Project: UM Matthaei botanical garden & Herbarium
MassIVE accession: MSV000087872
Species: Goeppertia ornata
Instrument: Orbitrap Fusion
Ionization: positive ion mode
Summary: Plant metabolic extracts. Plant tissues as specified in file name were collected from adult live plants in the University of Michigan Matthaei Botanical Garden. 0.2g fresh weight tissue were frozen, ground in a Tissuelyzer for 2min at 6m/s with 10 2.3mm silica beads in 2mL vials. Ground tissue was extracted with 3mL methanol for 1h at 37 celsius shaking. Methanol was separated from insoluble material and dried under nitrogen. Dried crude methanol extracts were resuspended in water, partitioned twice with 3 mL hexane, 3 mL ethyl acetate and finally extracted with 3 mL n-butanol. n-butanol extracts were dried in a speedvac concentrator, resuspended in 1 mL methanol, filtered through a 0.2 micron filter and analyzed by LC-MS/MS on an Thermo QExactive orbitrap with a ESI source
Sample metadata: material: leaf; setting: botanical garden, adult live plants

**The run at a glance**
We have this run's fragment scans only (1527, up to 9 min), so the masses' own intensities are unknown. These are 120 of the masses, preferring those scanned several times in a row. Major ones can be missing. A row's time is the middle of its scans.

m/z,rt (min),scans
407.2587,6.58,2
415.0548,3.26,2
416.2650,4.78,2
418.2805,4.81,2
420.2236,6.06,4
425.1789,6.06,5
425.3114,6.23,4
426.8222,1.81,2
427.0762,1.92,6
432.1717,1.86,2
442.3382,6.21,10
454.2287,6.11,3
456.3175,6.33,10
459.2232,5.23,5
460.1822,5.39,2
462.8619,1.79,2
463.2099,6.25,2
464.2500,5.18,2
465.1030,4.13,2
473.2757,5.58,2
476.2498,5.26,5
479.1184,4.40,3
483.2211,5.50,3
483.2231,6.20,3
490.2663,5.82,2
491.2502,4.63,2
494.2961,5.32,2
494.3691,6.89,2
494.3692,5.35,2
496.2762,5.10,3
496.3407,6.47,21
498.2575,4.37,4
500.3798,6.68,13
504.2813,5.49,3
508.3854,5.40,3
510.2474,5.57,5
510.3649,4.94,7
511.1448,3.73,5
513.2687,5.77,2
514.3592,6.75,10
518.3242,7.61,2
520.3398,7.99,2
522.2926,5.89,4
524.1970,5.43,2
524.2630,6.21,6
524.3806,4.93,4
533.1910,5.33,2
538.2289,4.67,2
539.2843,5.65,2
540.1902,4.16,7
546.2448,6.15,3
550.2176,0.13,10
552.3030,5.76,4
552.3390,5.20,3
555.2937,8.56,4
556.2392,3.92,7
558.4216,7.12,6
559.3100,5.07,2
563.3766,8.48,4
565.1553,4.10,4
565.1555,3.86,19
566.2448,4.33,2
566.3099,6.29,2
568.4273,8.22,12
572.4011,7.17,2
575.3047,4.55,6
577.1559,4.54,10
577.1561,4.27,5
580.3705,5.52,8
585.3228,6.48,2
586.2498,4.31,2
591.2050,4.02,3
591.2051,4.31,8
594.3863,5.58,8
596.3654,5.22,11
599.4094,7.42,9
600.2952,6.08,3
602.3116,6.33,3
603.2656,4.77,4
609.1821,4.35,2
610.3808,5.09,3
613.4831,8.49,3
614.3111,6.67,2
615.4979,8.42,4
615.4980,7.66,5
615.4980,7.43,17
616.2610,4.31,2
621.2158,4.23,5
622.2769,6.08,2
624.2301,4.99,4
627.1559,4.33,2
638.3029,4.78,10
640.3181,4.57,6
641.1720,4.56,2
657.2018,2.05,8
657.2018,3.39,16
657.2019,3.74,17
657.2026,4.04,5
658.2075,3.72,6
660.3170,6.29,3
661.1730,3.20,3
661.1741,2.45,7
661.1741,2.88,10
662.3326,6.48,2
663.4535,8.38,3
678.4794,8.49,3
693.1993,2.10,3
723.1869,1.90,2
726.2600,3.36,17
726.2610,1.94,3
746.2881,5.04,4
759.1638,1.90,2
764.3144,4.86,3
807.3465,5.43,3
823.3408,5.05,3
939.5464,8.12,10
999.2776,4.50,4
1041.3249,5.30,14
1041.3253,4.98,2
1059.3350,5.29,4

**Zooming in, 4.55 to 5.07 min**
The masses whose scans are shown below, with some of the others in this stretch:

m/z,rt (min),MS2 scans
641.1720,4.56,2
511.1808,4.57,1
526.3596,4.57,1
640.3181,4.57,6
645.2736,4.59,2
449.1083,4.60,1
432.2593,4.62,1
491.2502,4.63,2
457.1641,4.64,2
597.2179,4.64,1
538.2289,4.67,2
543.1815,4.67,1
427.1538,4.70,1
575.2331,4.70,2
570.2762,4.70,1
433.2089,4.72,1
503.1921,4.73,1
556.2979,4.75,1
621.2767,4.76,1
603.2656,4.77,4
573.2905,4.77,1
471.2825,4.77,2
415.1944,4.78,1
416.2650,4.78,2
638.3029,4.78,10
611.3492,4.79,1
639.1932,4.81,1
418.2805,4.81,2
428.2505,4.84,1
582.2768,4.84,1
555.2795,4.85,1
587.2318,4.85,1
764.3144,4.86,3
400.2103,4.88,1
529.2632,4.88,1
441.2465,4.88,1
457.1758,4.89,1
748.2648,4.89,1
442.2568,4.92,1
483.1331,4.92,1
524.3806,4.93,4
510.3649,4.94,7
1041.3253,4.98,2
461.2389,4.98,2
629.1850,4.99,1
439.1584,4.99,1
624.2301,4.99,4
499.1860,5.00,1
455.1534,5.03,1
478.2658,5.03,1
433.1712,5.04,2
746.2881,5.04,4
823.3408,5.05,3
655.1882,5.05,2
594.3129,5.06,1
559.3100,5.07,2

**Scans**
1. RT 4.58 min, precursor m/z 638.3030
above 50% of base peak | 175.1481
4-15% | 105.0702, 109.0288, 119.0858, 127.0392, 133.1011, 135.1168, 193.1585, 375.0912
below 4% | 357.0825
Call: C28H48NO15+; most likely C28H44O15 as [M+NH4]+. No structure assigned.
Annotated peaks: 105.0702 C8H9+; 109.0288 C6H5O2+; 119.0858 C9H11+; 127.0392 C6H7O3+; 133.1011 C10H13+; 135.1168 C10H15+; 175.1481 C13H19+; 193.1585 C13H21O+

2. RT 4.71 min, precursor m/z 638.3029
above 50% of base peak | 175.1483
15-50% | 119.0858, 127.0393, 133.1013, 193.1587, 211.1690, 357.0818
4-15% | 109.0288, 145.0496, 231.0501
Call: C28H48NO15+; most likely C28H44O15 as [M+NH4]+. No structure assigned.
Annotated peaks: 109.0288 C6H5O2+; 119.0858 C9H11+; 127.0393 C6H7O3+; 133.1013 C10H13+; 145.0496 C6H9O4+; 175.1483 C13H19+; 193.1587 C13H21O+; 211.1690 C13H23O2+; 231.0501 C9H11O7+

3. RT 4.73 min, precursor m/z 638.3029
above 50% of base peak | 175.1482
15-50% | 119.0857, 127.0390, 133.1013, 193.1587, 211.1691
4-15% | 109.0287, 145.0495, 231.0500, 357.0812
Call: C28H48NO15+; most likely C28H44O15 as [M+NH4]+. No structure assigned.
Annotated peaks: 109.0287 C6H5O2+; 119.0857 C9H11+; 127.0390 C6H7O3+; 133.1013 C10H13+; 145.0495 C6H9O4+; 175.1482 C13H19+; 193.1587 C13H21O+; 211.1691 C13H23O2+; 231.0500 C9H11O7+

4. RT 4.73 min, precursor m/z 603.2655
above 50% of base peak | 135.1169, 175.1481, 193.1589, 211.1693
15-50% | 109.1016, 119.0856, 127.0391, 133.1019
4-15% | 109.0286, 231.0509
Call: Ion formula C28H43O14+; adduct and structure open.
Annotated peaks: 109.0286 C6H5O2+; 109.1016 C8H13+; 119.0856 C9H11+; 127.0391 C6H7O3+; 133.1019 C10H13+; 135.1169 C10H15+; 175.1481 C13H19+; 193.1589 C13H21O+; 211.1693 C13H23O2+; 231.0509 C9H11O7+

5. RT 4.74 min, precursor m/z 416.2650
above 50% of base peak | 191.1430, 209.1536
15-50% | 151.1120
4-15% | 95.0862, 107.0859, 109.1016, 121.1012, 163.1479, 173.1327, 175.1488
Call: C21H38NO7+; most likely C21H34O7 as [M+NH4]+. No structure assigned.
Annotated peaks: 95.0862 C7H11+; 107.0859 C8H11+; 109.1016 C8H13+; 121.1012 C9H13+; 151.1120 C10H15O+; 163.1479 C12H19+; 173.1327 C13H17+; 175.1488 C13H19+; 191.1430 C13H19O+; 209.1536 C13H21O2+

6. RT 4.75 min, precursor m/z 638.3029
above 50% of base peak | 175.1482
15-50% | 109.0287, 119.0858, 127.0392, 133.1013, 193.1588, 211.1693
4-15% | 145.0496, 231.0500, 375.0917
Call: C28H48NO15+; most likely C28H44O15 as [M+NH4]+. No structure assigned.
Annotated peaks: 109.0287 C6H5O2+; 119.0858 C9H11+; 127.0392 C6H7O3+; 133.1013 C10H13+; 145.0496 C6H9O4+; 175.1482 C13H19+; 193.1588 C13H21O+; 211.1693 C13H23O2+; 231.0500 C9H11O7+; 375.0917 C15H19O11+

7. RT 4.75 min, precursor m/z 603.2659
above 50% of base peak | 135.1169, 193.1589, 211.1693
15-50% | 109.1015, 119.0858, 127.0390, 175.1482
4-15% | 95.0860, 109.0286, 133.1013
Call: Ion formula C28H43O14+; adduct and structure open.
Annotated peaks: 95.0860 C7H11+; 109.0286 C6H5O2+; 109.1015 C8H13+; 119.0858 C9H11+; 127.0390 C6H7O3+; 133.1013 C10H13+; 135.1169 C10H15+; 175.1482 C13H19+; 193.1589 C13H21O+; 211.1693 C13H23O2+

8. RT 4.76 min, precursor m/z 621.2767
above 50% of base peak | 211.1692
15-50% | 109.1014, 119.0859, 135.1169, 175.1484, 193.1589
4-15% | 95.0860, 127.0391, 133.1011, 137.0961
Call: Comes out with scan 1, and together they fit one molecule, C28H44O15, as [M+NH4]+ there and [M+H]+ here. The ion is then C28H45O15+.
Annotated peaks: 95.0860 C7H11+; 109.1014 C8H13+; 119.0859 C9H11+; 127.0391 C6H7O3+; 133.1011 C10H13+; 135.1169 C10H15+; 137.0961 C9H13O+; 175.1484 C13H19+; 193.1589 C13H21O+; 211.1692 C13H23O2+

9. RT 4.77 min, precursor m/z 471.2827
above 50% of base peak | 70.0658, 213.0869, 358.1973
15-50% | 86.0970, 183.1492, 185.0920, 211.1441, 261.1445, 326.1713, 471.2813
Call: Level 3: related to the [M+H]+ ion of diprotin A, CCC(C)C(N)C(=O)N1CCCC1C(=O)NC(C(=O)O)C(C)CC, with +C5H7NO3 (+129.0426 Da). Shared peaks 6, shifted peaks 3. So [M+H]+ of C22H38N4O7. The formula is firmer than the structure.
Annotated peaks: 70.0658 C4H8N+; 86.0970 C5H12N+; 183.1492 C10H19N2O+; 211.1441 C11H19N2O2+; 213.0869 C9H13N2O4+; 261.1445 C11H21N2O5+; 358.1973 C16H28N3O6+ loss of C6H11NO; 471.2813 precursor

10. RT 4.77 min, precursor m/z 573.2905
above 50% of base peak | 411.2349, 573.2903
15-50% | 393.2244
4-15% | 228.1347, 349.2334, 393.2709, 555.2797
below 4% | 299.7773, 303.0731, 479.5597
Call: Best ion formula, uncertain: C26H46NaO12+. This scan alone may not settle the call.
Annotated peaks: 393.2244 C20H34NaO6+ loss of C6H12O6; 411.2349 C20H36NaO7+ loss of C6H10O5; 555.2797 C26H44NaO11+ loss of H2O; 573.2903 precursor

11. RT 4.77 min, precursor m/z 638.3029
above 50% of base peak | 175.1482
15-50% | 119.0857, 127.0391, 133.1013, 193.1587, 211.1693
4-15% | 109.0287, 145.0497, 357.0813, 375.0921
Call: C28H48NO15+; most likely C28H44O15 as [M+NH4]+. No structure assigned.
Annotated peaks: 109.0287 C6H5O2+; 119.0857 C9H11+; 127.0391 C6H7O3+; 133.1013 C10H13+; 145.0497 C6H9O4+; 175.1482 C13H19+; 193.1587 C13H21O+; 211.1693 C13H23O2+; 375.0921 C15H19O11+

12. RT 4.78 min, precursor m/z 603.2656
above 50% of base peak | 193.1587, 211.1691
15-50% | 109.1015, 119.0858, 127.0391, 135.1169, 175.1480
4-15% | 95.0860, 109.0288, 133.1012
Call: Ion formula C28H43O14+; adduct and structure open.
Annotated peaks: 95.0860 C7H11+; 109.0288 C6H5O2+; 109.1015 C8H13+; 119.0858 C9H11+; 127.0391 C6H7O3+; 133.1012 C10H13+; 135.1169 C10H15+; 175.1480 C13H19+; 193.1587 C13H21O+; 211.1691 C13H23O2+

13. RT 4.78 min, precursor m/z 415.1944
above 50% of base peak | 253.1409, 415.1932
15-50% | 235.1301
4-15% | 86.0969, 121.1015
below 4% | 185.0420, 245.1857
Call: Neutral losses: C6H10O5 to 253.1409, C6H12O6 to 235.1301. Fragments with one fitting formula: 86.0969 C5H12N+.

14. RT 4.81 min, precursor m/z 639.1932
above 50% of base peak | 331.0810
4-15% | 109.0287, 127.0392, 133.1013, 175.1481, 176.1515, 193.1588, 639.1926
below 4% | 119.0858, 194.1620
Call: C29H35O16+; most likely C29H34O16 as [M+H]+. No structure assigned. Class: Flavonoids.
Annotated peaks: 109.0287 C6H5O2+; 127.0392 C6H7O3+; 133.1013 C10H13+; 175.1481 C13H19+; 193.1588 C13H21O+; 331.0810 C17H15O7+; 639.1926 precursor

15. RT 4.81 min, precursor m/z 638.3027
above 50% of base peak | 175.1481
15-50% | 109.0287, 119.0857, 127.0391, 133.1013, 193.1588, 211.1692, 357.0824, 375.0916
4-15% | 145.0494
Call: C28H48NO15+; most likely C28H44O15 as [M+NH4]+. No structure assigned.
Annotated peaks: 109.0287 C6H5O2+; 119.0857 C9H11+; 127.0391 C6H7O3+; 133.1013 C10H13+; 145.0494 C6H9O4+; 175.1481 C13H19+; 193.1588 C13H21O+; 211.1692 C13H23O2+; 375.0916 C15H19O11+

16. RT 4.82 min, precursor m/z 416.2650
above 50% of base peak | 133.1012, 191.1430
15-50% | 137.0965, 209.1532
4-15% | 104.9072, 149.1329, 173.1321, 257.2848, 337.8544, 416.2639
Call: C21H38NO7+; most likely C21H34O7 as [M+NH4]+. No structure assigned.
Annotated peaks: 133.1012 C10H13+; 137.0965 C9H13O+; 149.1329 C11H17+; 173.1321 C13H17+; 191.1430 C13H19O+; 209.1532 C13H21O2+; 416.2639 precursor

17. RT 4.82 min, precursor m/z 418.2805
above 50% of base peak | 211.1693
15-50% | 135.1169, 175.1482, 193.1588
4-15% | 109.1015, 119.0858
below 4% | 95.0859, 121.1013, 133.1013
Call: C21H40NO7+; most likely C21H36O7 as [M+NH4]+. No structure assigned.
Annotated peaks: 109.1015 C8H13+; 119.0858 C9H11+; 135.1169 C10H15+; 175.1482 C13H19+; 193.1588 C13H21O+; 211.1693 C13H23O2+

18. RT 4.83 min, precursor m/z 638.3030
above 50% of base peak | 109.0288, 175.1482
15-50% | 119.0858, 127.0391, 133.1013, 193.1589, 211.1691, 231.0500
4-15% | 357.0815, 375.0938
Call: C28H48NO15+; most likely C28H44O15 as [M+NH4]+. No structure assigned.
Annotated peaks: 109.0288 C6H5O2+; 119.0858 C9H11+; 127.0391 C6H7O3+; 133.1013 C10H13+; 175.1482 C13H19+; 193.1589 C13H21O+; 211.1691 C13H23O2+; 231.0500 C9H11O7+; 375.0938 C15H19O11+

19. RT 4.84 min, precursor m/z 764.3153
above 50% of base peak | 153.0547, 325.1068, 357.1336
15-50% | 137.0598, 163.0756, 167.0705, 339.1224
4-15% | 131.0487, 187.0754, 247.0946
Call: C37H50NO16+; most likely C37H46O16 as [M+NH4]+. No structure assigned.
Structure candidates for C37H46O16 [M+NH4]+, most likely first: COc1cc(C(O)C(CO)Oc2c(OC)cc(C3Oc4c(OC)cc(C=CCO)cc4C3COC3OC(CO)C(O)C(O)C3O)cc2OC)ccc1O, p=0.12; COc1cc(C(O)C(CO)Oc2c(OC)cc(C3Oc4c(OC)cc(C=CCO)cc4C3CO)cc2OC)ccc1OC1OC(CO)C(O)C(O)C1O (in silico), p=0.03; other, p=0.85
Annotated peaks: 131.0487 C9H7O+; 137.0598 C8H9O2+; 153.0547 C8H9O3+; 163.0756 C10H11O2+; 167.0705 C9H11O3+; 187.0754 C12H11O2+; 325.1068 C19H17O5+; 339.1224 C20H19O5+; 357.1336 C20H21O6+

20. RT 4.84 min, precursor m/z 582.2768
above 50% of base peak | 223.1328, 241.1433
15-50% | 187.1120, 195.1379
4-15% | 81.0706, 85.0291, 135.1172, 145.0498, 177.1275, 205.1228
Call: C25H44NO14+; most likely C25H40O14 as [M+NH4]+. No structure assigned. This ion alone may not settle the call.
Annotated peaks: 81.0706 C6H9+; 85.0291 C4H5O2+; 135.1172 C10H15+; 145.0498 C6H9O4+; 177.1275 C12H17O+; 187.1120 C13H15O+; 195.1379 C12H19O2+; 205.1228 C13H17O2+; 223.1328 C13H19O3+; 241.1433 C13H21O4+

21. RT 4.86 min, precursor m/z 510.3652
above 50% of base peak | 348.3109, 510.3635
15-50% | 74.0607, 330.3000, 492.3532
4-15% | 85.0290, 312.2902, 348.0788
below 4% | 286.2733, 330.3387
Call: Best ion formula, uncertain: C25H52NO9+.
Annotated peaks: 74.0607 C3H8NO+; 85.0290 C4H5O2+; 312.2902 C19H38NO2+ loss of C6H14O7; 330.3000 C19H40NO3+ loss of C6H12O6; 348.3109 C19H42NO4+ loss of C6H10O5; 492.3532 C25H50NO8+ loss of H2O; 510.3635 precursor

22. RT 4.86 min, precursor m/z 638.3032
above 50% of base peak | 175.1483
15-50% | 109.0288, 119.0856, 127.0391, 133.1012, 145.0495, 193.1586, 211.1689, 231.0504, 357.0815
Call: C28H48NO15+; most likely C28H44O15 as [M+NH4]+. No structure assigned.
Annotated peaks: 109.0288 C6H5O2+; 119.0856 C9H11+; 127.0391 C6H7O3+; 133.1012 C10H13+; 145.0495 C6H9O4+; 175.1483 C13H19+; 193.1586 C13H21O+; 211.1689 C13H23O2+; 231.0504 C9H11O7+

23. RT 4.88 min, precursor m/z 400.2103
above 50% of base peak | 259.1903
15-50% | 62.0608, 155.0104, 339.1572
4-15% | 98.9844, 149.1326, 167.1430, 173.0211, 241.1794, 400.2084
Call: A weak lead: LPE 11:0;O, C16H34NO8P, [M+H]+.
Annotated peaks: 62.0608 C2H8NO+; 98.9844 H4O4P+; 149.1326 C11H17+; 155.0104 C3H8O5P+; 167.1430 C11H19O+; 173.0211 C3H10O6P+; 241.1794 C14H25O3+; 259.1903 C14H27O4+ loss of C2H8NO4P; 339.1572 C14H28O7P+ loss of C2H7NO; 400.2084 precursor

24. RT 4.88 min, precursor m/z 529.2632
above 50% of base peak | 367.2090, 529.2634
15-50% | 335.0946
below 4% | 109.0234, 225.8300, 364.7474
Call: Ion formula C26H41O11+; adduct and structure open. This scan alone may not settle the call.

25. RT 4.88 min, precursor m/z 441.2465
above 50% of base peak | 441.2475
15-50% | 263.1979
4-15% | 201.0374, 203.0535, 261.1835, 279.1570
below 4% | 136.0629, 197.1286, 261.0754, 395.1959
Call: C21H38NaO8+; most likely C21H38O8 as [M+Na]+. No structure assigned. This scan alone may not settle the call.
Annotated peaks: 201.0374 C6H10NaO6+; 203.0535 C6H12NaO6+; 261.1835 C15H26NaO2+ loss of C6H12O6; 263.1979 C15H28NaO2+ loss of C6H10O6; 279.1570 C14H24NaO4+ loss of C7H14O4; 441.2475 precursor

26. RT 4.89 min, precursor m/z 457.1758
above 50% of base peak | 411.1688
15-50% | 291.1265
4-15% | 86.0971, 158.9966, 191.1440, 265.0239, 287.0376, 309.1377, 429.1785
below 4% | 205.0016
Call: Candidate ion formulas, none certain: C19H29N4O7S+, score 0.11.

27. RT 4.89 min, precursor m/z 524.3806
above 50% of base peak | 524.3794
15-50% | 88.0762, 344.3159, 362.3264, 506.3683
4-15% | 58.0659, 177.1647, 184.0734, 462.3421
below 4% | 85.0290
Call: Best ion formula, uncertain: C26H54NO9+.
Annotated peaks: 58.0659 C3H8N+; 85.0290 C4H5O2+; 88.0762 C4H10NO+; 177.1647 C13H21+; 344.3159 C20H42NO3+ loss of C6H12O6; 362.3264 C20H44NO4+ loss of C6H10O5; 462.3421 C24H48NO7+ loss of C2H6O2; 506.3683 C26H52NO8+ loss of H2O; 524.3794 precursor

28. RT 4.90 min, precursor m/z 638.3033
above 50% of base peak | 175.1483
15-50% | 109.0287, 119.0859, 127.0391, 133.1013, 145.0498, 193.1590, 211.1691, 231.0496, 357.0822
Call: C28H48NO15+; most likely C28H44O15 as [M+NH4]+. No structure assigned.
Annotated peaks: 109.0287 C6H5O2+; 119.0859 C9H11+; 127.0391 C6H7O3+; 133.1013 C10H13+; 145.0498 C6H9O4+; 175.1483 C13H19+; 193.1590 C13H21O+; 211.1691 C13H23O2+; 231.0496 C9H11O7+

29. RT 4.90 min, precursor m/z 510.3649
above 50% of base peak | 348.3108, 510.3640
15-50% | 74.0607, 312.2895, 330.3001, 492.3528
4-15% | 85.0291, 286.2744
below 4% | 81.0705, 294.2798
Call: Best ion formula, uncertain: C25H52NO9+.
Annotated peaks: 74.0607 C3H8NO+; 85.0291 C4H5O2+; 286.2744 C17H36NO2+; 312.2895 C19H38NO2+ loss of C6H14O7; 330.3001 C19H40NO3+ loss of C6H12O6; 348.3108 C19H42NO4+ loss of C6H10O5; 492.3528 C25H50NO8+ loss of H2O; 510.3640 precursor

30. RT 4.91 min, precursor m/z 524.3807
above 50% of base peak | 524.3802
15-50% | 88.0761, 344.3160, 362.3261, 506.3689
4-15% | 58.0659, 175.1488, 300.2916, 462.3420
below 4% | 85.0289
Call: Best ion formula, uncertain: C26H54NO9+.
Annotated peaks: 58.0659 C3H8N+; 85.0289 C4H5O2+; 88.0761 C4H10NO+; 175.1488 C13H19+; 344.3160 C20H42NO3+ loss of C6H12O6; 362.3261 C20H44NO4+ loss of C6H10O5; 462.3420 C24H48NO7+ loss of C2H6O2; 506.3689 C26H52NO8+ loss of H2O; 524.3802 precursor

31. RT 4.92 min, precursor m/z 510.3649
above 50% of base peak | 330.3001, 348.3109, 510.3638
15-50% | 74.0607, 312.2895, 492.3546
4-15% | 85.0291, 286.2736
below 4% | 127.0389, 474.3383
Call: Best ion formula, uncertain: C25H52NO9+.
Annotated peaks: 74.0607 C3H8NO+; 85.0291 C4H5O2+; 286.2736 C17H36NO2+; 312.2895 C19H38NO2+ loss of C6H14O7; 330.3001 C19H40NO3+ loss of C6H12O6; 348.3109 C19H42NO4+ loss of C6H10O5; 492.3546 C25H50NO8+ loss of H2O; 510.3638 precursor

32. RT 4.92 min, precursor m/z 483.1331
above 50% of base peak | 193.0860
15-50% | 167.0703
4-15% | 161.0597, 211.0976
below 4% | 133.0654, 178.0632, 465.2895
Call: Candidate ion formulas, none certain: C23H23N4O6S+, score 0.26.

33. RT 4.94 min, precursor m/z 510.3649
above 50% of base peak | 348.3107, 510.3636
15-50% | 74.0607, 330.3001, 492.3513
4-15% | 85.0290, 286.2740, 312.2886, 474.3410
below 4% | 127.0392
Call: Best ion formula, uncertain: C25H52NO9+.
Annotated peaks: 74.0607 C3H8NO+; 85.0290 C4H5O2+; 286.2740 C17H36NO2+; 330.3001 C19H40NO3+ loss of C6H12O6; 348.3107 C19H42NO4+ loss of C6H10O5; 510.3636 precursor

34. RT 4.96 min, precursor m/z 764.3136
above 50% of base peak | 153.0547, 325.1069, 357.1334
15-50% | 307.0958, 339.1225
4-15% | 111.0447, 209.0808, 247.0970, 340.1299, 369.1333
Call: [M+NH4]+ of C37H46O16; a weak lead is COc1cc(C(O)C(CO)Oc2c(OC)cc(C3Oc4c(OC)cc(C=CCO)cc4C3COC3OC(CO)C(O)C(O)C3O)cc2OC)ccc1O or something close to it. Class: 2-arylbenzofuran flavonoids.
Structure candidates for C37H46O16 [M+NH4]+, most likely first: COc1cc(C(O)C(CO)Oc2c(OC)cc(C3Oc4c(OC)cc(C=CCO)cc4C3COC3OC(CO)C(O)C(O)C3O)cc2OC)ccc1O, p=0.13; COc1cc(C(O)C(CO)Oc2c(OC)cc(C3Oc4c(OC)cc(C=CCO)cc4C3CO)cc2OC)ccc1OC1OC(CO)C(O)C(O)C1O (in silico), p=0.03; other, p=0.84
Annotated peaks: 111.0447 C6H7O2+; 153.0547 C8H9O3+; 209.0808 C11H13O4+; 247.0970 C14H15O4+; 325.1069 C19H17O5+; 339.1225 C20H19O5+; 357.1334 C20H21O6+; 369.1333 C21H21O6+

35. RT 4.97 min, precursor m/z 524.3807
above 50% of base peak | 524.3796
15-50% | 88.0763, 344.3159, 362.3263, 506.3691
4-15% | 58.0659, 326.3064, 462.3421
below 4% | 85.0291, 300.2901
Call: Best ion formula, uncertain: C26H54NO9+.
Annotated peaks: 58.0659 C3H8N+; 85.0291 C4H5O2+; 88.0763 C4H10NO+; 300.2901 C18H38NO2+; 326.3064 C20H40NO2+ loss of C6H14O7; 344.3159 C20H42NO3+ loss of C6H12O6; 362.3263 C20H44NO4+ loss of C6H10O5; 462.3421 C24H48NO7+ loss of C2H6O2; 506.3691 C26H52NO8+ loss of H2O; 524.3796 precursor

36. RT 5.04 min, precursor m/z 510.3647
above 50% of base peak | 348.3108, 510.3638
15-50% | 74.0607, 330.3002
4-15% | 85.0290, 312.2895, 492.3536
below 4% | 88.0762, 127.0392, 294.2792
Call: Best ion formula, uncertain: C25H52NO9+.
Annotated peaks: 74.0607 C3H8NO+; 85.0290 C4H5O2+; 312.2895 C19H38NO2+ loss of C6H14O7; 330.3002 C19H40NO3+ loss of C6H12O6; 348.3108 C19H42NO4+ loss of C6H10O5; 492.3536 C25H50NO8+ loss of H2O; 510.3638 precursor

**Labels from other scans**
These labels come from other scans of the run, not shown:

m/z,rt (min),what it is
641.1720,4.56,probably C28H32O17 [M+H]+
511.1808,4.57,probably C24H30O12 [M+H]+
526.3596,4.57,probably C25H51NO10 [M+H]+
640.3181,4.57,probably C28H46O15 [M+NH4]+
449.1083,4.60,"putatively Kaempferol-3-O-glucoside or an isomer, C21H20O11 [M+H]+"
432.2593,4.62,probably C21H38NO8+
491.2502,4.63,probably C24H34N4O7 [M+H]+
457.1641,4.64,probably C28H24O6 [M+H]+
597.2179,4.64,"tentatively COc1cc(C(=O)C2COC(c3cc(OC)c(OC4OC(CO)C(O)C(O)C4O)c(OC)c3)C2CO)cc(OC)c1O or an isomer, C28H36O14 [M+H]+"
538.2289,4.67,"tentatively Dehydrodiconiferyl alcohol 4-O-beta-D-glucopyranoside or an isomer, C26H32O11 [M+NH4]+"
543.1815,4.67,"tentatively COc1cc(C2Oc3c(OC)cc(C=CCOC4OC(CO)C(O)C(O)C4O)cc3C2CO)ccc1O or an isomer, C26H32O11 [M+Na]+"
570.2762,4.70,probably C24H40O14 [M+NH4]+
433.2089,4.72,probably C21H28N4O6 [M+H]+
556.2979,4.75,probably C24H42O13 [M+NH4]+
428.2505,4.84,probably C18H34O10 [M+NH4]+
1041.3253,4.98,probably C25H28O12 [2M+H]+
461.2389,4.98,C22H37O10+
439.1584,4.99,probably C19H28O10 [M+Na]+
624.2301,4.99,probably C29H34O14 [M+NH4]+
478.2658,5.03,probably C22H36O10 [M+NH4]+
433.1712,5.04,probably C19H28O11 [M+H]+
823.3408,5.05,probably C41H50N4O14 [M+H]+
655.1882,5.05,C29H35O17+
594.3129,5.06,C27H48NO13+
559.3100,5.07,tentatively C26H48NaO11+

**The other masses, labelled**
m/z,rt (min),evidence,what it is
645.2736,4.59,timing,probably [M+Na]+ of the molecule that gives 640.3181 (C28H46O15)
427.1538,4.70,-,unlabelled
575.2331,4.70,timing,probably [M+Na]+ of the molecule that gives 570.2762 (C24H40O14)
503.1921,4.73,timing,probably [M+H-H2O]+ of the molecule that gives 538.2289 (C26H32O11)
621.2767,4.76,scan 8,probably C28H44O15 [M+H]+
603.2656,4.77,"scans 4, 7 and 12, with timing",probably [M+H-H2O]+ of the molecule that gives 621.2767 (C28H44O15)
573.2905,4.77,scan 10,tentatively C26H46NaO12+
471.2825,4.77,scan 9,probably C22H38N4O7 [M+H]+
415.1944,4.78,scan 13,unlabelled
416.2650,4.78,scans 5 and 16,probably C21H34O7 [M+NH4]+
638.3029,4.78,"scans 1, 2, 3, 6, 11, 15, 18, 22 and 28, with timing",probably [M+NH4]+ of the molecule that gives 621.2767 (C28H44O15)
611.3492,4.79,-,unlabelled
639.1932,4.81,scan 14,probably C29H34O16 [M+H]+
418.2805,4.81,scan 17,probably C21H36O7 [M+NH4]+
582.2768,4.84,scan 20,probably C25H40O14 [M+NH4]+
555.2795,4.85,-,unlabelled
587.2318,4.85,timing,probably [M+Na]+ of the molecule that gives 582.2768 (C25H40O14)
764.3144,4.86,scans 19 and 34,"tentatively COc1cc(C(O)C(CO)Oc2c(OC)cc(C3Oc4c(OC)cc(C=CCO)cc4C3COC3OC(CO)C(O)C(O)C3O)cc2OC)ccc1O or an isomer, C37H46O16 [M+NH4]+"
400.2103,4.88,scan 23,"tentatively LPE 11:0;O, C16H34NO8P [M+H]+"
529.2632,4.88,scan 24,probably C26H41O11+
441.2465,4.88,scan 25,probably C21H38O8 [M+Na]+
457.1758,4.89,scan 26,unlabelled
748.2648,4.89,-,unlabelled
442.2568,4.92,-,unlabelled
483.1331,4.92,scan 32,unlabelled
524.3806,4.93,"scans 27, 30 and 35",tentatively C26H54NO9+
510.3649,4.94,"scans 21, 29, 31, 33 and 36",tentatively C25H52NO9+
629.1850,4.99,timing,probably [M+Na]+ of the molecule that gives 624.2301 (C29H34O14)
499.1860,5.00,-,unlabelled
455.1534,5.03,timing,probably [M+Na]+ of the molecule that gives 433.1712 (C19H28O11)
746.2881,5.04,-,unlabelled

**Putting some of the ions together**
- At 4.57 min, 2 masses probably come from one molecule, C28H46O15: 640.3181 [M+NH4]+ and 645.2736 [M+Na]+.
- At 4.67 min, 2 masses probably come from one molecule, tentatively Dehydrodiconiferyl alcohol 4-O-beta-D-glucopyranoside or an isomer (C26H32O11): 538.2289 [M+NH4]+ and 503.1921 [M+H-H2O]+.
- At 4.70 min, 2 masses probably come from one molecule, C24H40O14: 570.2762 [M+NH4]+ and 575.2331 [M+Na]+.
- At 4.76 min, 3 masses probably come from one molecule, C28H44O15: 621.2767 [M+H]+, 638.3029 [M+NH4]+ and 603.2656 [M+H-H2O]+.
- At 4.84 min, 2 masses probably come from one molecule, C25H40O14: 582.2768 [M+NH4]+ and 587.2318 [M+Na]+.
- At 4.99 min, 2 masses probably come from one molecule, C29H34O14: 624.2301 [M+NH4]+ and 629.1850 [M+Na]+.
- At 5.04 min, 2 masses probably come from one molecule, C19H28O11: 433.1712 [M+H]+ and 455.1534 [M+Na]+.